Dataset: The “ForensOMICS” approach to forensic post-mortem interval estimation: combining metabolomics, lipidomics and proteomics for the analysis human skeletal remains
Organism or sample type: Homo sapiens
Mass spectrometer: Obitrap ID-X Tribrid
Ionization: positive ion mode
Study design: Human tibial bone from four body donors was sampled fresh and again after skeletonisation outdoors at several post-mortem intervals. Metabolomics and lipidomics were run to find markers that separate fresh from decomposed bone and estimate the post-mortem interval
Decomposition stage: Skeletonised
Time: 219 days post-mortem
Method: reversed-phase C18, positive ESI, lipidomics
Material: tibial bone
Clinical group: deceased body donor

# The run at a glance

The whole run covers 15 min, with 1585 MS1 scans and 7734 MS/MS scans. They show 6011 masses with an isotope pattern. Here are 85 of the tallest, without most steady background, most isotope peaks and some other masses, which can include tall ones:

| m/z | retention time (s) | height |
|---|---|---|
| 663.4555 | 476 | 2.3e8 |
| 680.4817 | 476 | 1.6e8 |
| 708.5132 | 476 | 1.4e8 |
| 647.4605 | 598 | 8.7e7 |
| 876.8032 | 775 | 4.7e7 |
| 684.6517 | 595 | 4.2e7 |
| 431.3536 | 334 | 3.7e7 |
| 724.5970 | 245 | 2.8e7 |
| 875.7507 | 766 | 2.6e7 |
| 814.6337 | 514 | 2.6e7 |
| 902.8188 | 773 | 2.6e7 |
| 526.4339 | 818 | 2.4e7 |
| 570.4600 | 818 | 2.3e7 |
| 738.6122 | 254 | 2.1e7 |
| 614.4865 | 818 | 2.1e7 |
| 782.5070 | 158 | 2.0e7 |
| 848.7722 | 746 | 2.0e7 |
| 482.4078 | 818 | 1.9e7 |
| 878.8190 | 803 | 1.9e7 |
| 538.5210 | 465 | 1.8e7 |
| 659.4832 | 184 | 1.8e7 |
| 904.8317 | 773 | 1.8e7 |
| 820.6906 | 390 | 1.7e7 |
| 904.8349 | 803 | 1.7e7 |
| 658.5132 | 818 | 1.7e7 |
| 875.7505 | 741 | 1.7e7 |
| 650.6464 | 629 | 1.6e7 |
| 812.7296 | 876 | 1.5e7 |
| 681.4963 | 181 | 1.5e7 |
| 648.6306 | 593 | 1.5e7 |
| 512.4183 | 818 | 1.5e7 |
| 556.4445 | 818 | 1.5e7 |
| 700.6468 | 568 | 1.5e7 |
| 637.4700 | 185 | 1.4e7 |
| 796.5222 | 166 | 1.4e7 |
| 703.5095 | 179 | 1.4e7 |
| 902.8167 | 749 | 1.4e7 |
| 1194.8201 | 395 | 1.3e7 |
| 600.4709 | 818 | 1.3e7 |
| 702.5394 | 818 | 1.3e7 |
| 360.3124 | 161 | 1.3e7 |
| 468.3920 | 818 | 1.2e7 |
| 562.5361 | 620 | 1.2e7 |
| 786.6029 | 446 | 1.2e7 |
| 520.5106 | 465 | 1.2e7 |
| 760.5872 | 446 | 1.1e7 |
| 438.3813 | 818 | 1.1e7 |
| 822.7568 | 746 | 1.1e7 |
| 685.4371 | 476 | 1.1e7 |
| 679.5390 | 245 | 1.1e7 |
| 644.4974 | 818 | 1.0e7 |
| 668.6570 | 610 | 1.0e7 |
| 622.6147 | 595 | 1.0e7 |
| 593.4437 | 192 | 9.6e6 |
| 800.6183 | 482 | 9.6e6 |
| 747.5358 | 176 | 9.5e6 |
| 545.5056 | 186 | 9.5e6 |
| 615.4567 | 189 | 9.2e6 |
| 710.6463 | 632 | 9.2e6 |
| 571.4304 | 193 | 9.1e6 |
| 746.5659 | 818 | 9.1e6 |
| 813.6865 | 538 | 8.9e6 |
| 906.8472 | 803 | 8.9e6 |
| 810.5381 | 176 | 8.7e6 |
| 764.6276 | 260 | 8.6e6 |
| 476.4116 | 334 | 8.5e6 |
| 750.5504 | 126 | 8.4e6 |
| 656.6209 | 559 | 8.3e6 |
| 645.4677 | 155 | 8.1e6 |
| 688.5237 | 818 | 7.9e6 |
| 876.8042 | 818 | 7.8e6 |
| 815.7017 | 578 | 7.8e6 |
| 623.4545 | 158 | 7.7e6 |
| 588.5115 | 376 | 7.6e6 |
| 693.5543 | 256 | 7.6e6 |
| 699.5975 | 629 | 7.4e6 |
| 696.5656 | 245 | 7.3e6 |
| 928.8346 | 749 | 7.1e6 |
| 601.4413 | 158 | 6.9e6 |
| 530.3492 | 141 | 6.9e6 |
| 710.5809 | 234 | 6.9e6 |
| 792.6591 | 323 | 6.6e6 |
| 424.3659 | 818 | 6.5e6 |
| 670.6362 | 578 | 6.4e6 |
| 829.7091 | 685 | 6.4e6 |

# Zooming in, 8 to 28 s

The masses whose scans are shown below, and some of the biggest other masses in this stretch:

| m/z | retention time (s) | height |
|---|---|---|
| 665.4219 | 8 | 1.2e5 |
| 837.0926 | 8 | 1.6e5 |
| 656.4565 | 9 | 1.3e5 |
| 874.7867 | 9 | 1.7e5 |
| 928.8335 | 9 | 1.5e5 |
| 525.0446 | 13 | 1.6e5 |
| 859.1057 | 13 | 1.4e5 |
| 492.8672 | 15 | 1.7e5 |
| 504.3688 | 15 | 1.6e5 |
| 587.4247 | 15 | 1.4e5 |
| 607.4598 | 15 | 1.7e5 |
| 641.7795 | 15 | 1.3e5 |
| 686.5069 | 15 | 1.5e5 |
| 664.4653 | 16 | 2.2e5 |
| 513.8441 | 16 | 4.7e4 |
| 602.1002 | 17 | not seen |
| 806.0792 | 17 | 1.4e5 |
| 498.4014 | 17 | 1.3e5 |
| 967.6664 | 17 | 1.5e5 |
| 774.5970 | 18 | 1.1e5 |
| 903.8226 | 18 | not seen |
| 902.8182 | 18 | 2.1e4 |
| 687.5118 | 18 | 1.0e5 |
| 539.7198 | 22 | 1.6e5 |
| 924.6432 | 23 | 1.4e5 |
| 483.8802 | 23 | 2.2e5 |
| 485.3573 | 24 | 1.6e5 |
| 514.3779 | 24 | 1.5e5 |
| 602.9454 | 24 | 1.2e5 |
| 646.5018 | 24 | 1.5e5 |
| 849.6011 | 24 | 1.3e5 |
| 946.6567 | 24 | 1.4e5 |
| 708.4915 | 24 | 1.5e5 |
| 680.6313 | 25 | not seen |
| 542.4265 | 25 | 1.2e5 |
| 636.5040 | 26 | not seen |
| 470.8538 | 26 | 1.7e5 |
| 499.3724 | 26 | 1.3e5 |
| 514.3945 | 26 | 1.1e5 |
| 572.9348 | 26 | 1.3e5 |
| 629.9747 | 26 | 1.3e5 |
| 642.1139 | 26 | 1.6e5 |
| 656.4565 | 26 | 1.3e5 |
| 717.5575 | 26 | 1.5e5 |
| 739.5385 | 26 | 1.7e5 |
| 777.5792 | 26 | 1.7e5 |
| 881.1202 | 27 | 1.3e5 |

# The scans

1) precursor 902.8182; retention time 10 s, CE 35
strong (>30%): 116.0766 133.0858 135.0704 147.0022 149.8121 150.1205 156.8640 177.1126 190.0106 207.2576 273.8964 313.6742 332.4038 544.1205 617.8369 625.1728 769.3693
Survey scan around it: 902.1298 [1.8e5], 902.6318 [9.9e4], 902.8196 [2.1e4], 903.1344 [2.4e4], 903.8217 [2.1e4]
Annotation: Ion C57H108NO6+, likely [M+NH4]+ of C57H104O6; structure open. Much of the strong signal is not assigned to this ion. The spectrum may be mixed.

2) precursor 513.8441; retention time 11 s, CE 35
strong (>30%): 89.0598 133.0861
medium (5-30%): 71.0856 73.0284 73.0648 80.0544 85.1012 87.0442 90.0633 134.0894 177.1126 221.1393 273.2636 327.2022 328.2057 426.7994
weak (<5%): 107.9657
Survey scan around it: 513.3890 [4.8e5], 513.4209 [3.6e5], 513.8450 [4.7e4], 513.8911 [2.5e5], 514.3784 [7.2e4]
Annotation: Low-mass fragments fit 89.0598 C4H9O2+, 87.0442 C4H7O2+, 85.1012 C6H13+, 73.0648 C4H9O+, 73.0284 C3H5O2+, 71.0856 C5H11+. Often a marker: 89.0598 (polyethylene glycol unit); isomers are possible. No formula scored well. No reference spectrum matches. The spectrum may be mixed.

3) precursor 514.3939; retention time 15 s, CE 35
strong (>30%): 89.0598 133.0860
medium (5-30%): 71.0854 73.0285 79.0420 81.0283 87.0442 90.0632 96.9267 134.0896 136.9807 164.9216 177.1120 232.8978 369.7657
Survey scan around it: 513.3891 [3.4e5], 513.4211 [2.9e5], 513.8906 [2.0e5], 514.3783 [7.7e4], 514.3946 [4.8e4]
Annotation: Ion C25H56NO9+, likely [M+NH4]+ of C25H52O9; structure open. Likely class: Organooxygen compounds. A better scan would help confirm this. The spectrum may be mixed.
Peaks:
- 177.1120 C8H17O4+
- 89.0598 C4H9O2+
- 87.0442 C4H7O2+
- 73.0285 C3H5O2+
- 71.0854 C5H11+
Ranked candidates for C25H52O9 [M+NH4]+:
- 44% CCCCCCCCCOCCOCCOCCOCCOCCOCCOCCOCCO
- 56% not listed

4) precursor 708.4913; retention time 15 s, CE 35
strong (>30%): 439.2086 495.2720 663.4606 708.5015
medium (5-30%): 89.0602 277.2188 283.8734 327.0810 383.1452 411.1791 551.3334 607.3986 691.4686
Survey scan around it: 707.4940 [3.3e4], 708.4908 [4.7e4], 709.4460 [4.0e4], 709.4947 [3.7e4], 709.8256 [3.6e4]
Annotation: Tentative composition C36H70NO12+. A better scan would help confirm this.

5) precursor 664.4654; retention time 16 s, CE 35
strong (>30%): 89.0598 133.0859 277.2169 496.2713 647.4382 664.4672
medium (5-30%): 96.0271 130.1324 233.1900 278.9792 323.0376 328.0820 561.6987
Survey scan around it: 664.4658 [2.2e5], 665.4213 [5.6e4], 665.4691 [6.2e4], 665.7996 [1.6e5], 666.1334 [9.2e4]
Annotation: Tentative composition C34H66NO11+.
Peaks:
- 664.4672 precursor
- 647.4382 C34H63O11+ (NH3 lost)
- 277.2169 C18H29O2+
- 233.1900 C16H25O+
- 89.0598 C4H9O2+
Ranked candidates for C34H62O11 [M+NH4]+:
- 26% Oxtoxynol-10, CC(C)(C)CC(C)(C)c1ccc(OCCOCCOCCOCCOCCOCCOCCOCCOCCOCCO)cc1
- 5% CCCCCCCCc1ccc(OCCOCCOCCOCCOCCOCCOCCOCCOCCOCCO)cc1
- 69% not listed

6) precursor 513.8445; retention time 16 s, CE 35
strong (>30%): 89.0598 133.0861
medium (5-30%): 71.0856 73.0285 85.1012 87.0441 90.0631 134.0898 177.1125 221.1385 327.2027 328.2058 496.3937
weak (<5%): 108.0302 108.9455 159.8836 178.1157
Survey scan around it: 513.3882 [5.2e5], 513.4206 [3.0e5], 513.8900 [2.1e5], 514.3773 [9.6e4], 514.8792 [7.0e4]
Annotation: Low-mass fragments fit 89.0598 C4H9O2+, 87.0441 C4H7O2+, 85.1012 C6H13+, 73.0285 C3H5O2+, 71.0856 C5H11+. Often a marker: 89.0598 (polyethylene glycol unit); isomers are possible. No formula scored well. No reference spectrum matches.

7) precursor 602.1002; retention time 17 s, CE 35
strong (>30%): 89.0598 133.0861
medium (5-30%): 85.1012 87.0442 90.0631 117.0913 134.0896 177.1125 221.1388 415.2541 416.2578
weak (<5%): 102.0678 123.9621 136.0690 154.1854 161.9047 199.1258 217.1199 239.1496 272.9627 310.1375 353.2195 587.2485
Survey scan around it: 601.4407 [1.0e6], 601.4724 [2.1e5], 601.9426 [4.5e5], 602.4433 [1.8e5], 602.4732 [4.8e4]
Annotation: Low-mass fragments fit 117.0913 C6H13O2+, 89.0598 C4H9O2+, 87.0442 C4H7O2+, 85.1012 C6H13+. Often a marker: 89.0598 (polyethylene glycol unit); isomers are possible. No formula scored well. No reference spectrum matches.

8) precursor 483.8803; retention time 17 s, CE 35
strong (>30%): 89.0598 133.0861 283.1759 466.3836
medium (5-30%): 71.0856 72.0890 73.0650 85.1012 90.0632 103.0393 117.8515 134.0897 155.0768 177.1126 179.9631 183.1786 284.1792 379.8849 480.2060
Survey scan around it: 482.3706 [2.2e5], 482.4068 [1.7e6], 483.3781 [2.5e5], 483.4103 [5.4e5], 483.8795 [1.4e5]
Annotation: Low-mass fragments fit 103.0393 C4H7O3+, 89.0598 C4H9O2+, 85.1012 C6H13+, 73.0650 C4H9O+, 71.0856 C5H11+. Often a marker: 89.0598 (polyethylene glycol unit); isomers are possible. No formula scored well. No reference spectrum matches. The spectrum may be mixed.

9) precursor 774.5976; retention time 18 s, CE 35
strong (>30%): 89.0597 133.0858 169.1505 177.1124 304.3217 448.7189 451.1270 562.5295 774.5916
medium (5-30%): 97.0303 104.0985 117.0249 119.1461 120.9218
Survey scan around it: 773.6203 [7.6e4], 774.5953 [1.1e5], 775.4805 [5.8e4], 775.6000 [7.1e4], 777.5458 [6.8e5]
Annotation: Tentative composition C39H84NO13+. A better scan would help confirm this.

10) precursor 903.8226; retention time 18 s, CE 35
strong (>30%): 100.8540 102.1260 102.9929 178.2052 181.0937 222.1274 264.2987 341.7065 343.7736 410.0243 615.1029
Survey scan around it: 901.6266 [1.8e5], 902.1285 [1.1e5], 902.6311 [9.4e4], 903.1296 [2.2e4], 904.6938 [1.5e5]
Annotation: Tentative composition C57H108NO6+. The selected precursor is its M+1 isotope peak.

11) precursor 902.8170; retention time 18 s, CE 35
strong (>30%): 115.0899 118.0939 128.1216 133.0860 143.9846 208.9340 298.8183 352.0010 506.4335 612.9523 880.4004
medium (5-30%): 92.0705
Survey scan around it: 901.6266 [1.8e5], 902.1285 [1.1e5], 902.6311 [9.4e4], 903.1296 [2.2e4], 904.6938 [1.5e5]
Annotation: Composition C57H108NO6+; not identified further. A better scan would help confirm this. Much of the strong signal is not assigned to this ion.

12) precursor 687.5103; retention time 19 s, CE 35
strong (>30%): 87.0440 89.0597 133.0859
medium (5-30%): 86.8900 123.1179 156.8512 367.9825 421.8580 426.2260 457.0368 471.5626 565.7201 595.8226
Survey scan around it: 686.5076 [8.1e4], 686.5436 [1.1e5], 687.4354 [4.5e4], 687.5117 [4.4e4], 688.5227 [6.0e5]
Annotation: Low-mass fragments fit 89.0597 C4H9O2+, 87.0440 C4H7O2+. Often a marker: 89.0597 (polyethylene glycol unit); isomers are possible. No formula scored well. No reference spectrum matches. The spectrum may be mixed.

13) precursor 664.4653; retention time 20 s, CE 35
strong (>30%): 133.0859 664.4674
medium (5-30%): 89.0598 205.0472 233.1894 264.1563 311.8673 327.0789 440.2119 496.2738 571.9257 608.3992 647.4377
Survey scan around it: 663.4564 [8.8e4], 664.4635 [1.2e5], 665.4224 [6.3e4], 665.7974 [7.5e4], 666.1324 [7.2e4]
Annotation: Tentative composition C34H66NO11+. A better scan would help confirm this.
Peaks:
- 664.4674 precursor
- 647.4377 C34H63O11+ (NH3 lost)
- 608.3992 C30H58NO11+ (C4H8 lost)
- 440.2119 C18H34NO11+
- 233.1894 C16H25O+
- 89.0598 C4H9O2+

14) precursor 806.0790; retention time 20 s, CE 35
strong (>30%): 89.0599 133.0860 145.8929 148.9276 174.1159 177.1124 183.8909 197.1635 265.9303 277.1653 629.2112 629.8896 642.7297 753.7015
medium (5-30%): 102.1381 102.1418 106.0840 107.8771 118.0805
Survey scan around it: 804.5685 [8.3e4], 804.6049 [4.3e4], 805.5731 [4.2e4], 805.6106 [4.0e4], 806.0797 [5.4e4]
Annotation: Low-mass fragments fit 89.0599 C4H9O2+. Often a marker: 89.0599 (polyethylene glycol unit); isomers are possible. No formula scored well. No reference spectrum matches. The spectrum may be mixed.

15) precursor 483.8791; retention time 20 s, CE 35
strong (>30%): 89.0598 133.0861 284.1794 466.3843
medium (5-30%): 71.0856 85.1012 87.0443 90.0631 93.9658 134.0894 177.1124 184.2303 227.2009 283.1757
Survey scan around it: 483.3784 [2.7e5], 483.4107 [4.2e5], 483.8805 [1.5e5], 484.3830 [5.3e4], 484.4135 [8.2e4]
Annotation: Low-mass fragments fit 89.0598 C4H9O2+, 87.0443 C4H7O2+, 85.1012 C6H13+, 71.0856 C5H11+. Often a marker: 89.0598 (polyethylene glycol unit); isomers are possible. No formula scored well. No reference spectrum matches. The spectrum may be mixed.

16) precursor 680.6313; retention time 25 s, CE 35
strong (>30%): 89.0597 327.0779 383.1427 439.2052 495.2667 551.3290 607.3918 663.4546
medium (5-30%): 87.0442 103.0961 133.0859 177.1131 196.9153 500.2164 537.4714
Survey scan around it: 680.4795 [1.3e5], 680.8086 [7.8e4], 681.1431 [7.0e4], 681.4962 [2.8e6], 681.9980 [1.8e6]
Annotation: Low-mass fragments fit 89.0597 C4H9O2+, 87.0442 C4H7O2+. Often a marker: 89.0597 (polyethylene glycol unit); isomers are possible. No formula scored well. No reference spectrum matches.

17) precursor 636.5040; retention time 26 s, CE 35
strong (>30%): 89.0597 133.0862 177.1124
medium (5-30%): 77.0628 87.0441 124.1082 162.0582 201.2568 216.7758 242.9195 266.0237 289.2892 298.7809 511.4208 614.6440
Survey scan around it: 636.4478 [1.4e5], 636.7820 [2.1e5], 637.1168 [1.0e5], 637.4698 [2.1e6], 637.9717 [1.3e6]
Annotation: Low-mass fragments fit 89.0597 C4H9O2+, 87.0441 C4H7O2+. Often a marker: 89.0597 (polyethylene glycol unit); isomers are possible. No formula scored well. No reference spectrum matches.

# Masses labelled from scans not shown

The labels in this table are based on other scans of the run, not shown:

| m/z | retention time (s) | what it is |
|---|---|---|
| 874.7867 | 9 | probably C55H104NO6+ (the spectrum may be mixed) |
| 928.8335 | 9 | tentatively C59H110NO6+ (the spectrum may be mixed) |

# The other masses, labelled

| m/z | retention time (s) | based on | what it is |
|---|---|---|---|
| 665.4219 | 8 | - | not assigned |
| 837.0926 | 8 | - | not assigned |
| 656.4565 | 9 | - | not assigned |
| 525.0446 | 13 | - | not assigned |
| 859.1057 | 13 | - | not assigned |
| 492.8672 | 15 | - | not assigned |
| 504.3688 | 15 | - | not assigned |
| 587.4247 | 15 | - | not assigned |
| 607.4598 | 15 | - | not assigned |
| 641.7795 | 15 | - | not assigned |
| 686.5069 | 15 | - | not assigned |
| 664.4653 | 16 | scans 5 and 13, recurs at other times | tentatively C34H66NO11+ (perhaps background, or a peak's tail) |
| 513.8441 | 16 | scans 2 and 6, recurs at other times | not assigned (perhaps background, or a peak's tail) |
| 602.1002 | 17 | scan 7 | not assigned |
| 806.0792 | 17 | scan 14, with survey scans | probably an isotope peak of 805.5748 |
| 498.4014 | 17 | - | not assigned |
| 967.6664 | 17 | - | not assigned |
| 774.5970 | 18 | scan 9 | tentatively C39H84NO13+ |
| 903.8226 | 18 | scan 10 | perhaps an isotope peak of C57H108NO6+ (not in the survey scan, so doubtful) |
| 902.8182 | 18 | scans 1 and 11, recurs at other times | probably C57H104O6 [M+NH4]+ (the spectrum may be mixed) (perhaps background, or a peak's tail) |
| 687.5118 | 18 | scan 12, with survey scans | probably an isotope peak of 686.5069 |
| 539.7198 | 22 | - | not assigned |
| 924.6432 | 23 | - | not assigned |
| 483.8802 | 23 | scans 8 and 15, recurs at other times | not assigned (perhaps background, or a peak's tail) |
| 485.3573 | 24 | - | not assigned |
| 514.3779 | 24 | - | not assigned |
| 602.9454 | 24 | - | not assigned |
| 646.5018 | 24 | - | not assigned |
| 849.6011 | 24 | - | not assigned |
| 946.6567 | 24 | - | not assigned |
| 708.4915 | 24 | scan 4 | tentatively C36H70NO12+ |
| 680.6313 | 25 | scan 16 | not assigned |
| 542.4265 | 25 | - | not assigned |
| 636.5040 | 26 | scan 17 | not assigned |
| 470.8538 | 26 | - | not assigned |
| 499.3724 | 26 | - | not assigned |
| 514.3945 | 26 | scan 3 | probably C25H52O9 [M+NH4]+ (the spectrum may be mixed) |
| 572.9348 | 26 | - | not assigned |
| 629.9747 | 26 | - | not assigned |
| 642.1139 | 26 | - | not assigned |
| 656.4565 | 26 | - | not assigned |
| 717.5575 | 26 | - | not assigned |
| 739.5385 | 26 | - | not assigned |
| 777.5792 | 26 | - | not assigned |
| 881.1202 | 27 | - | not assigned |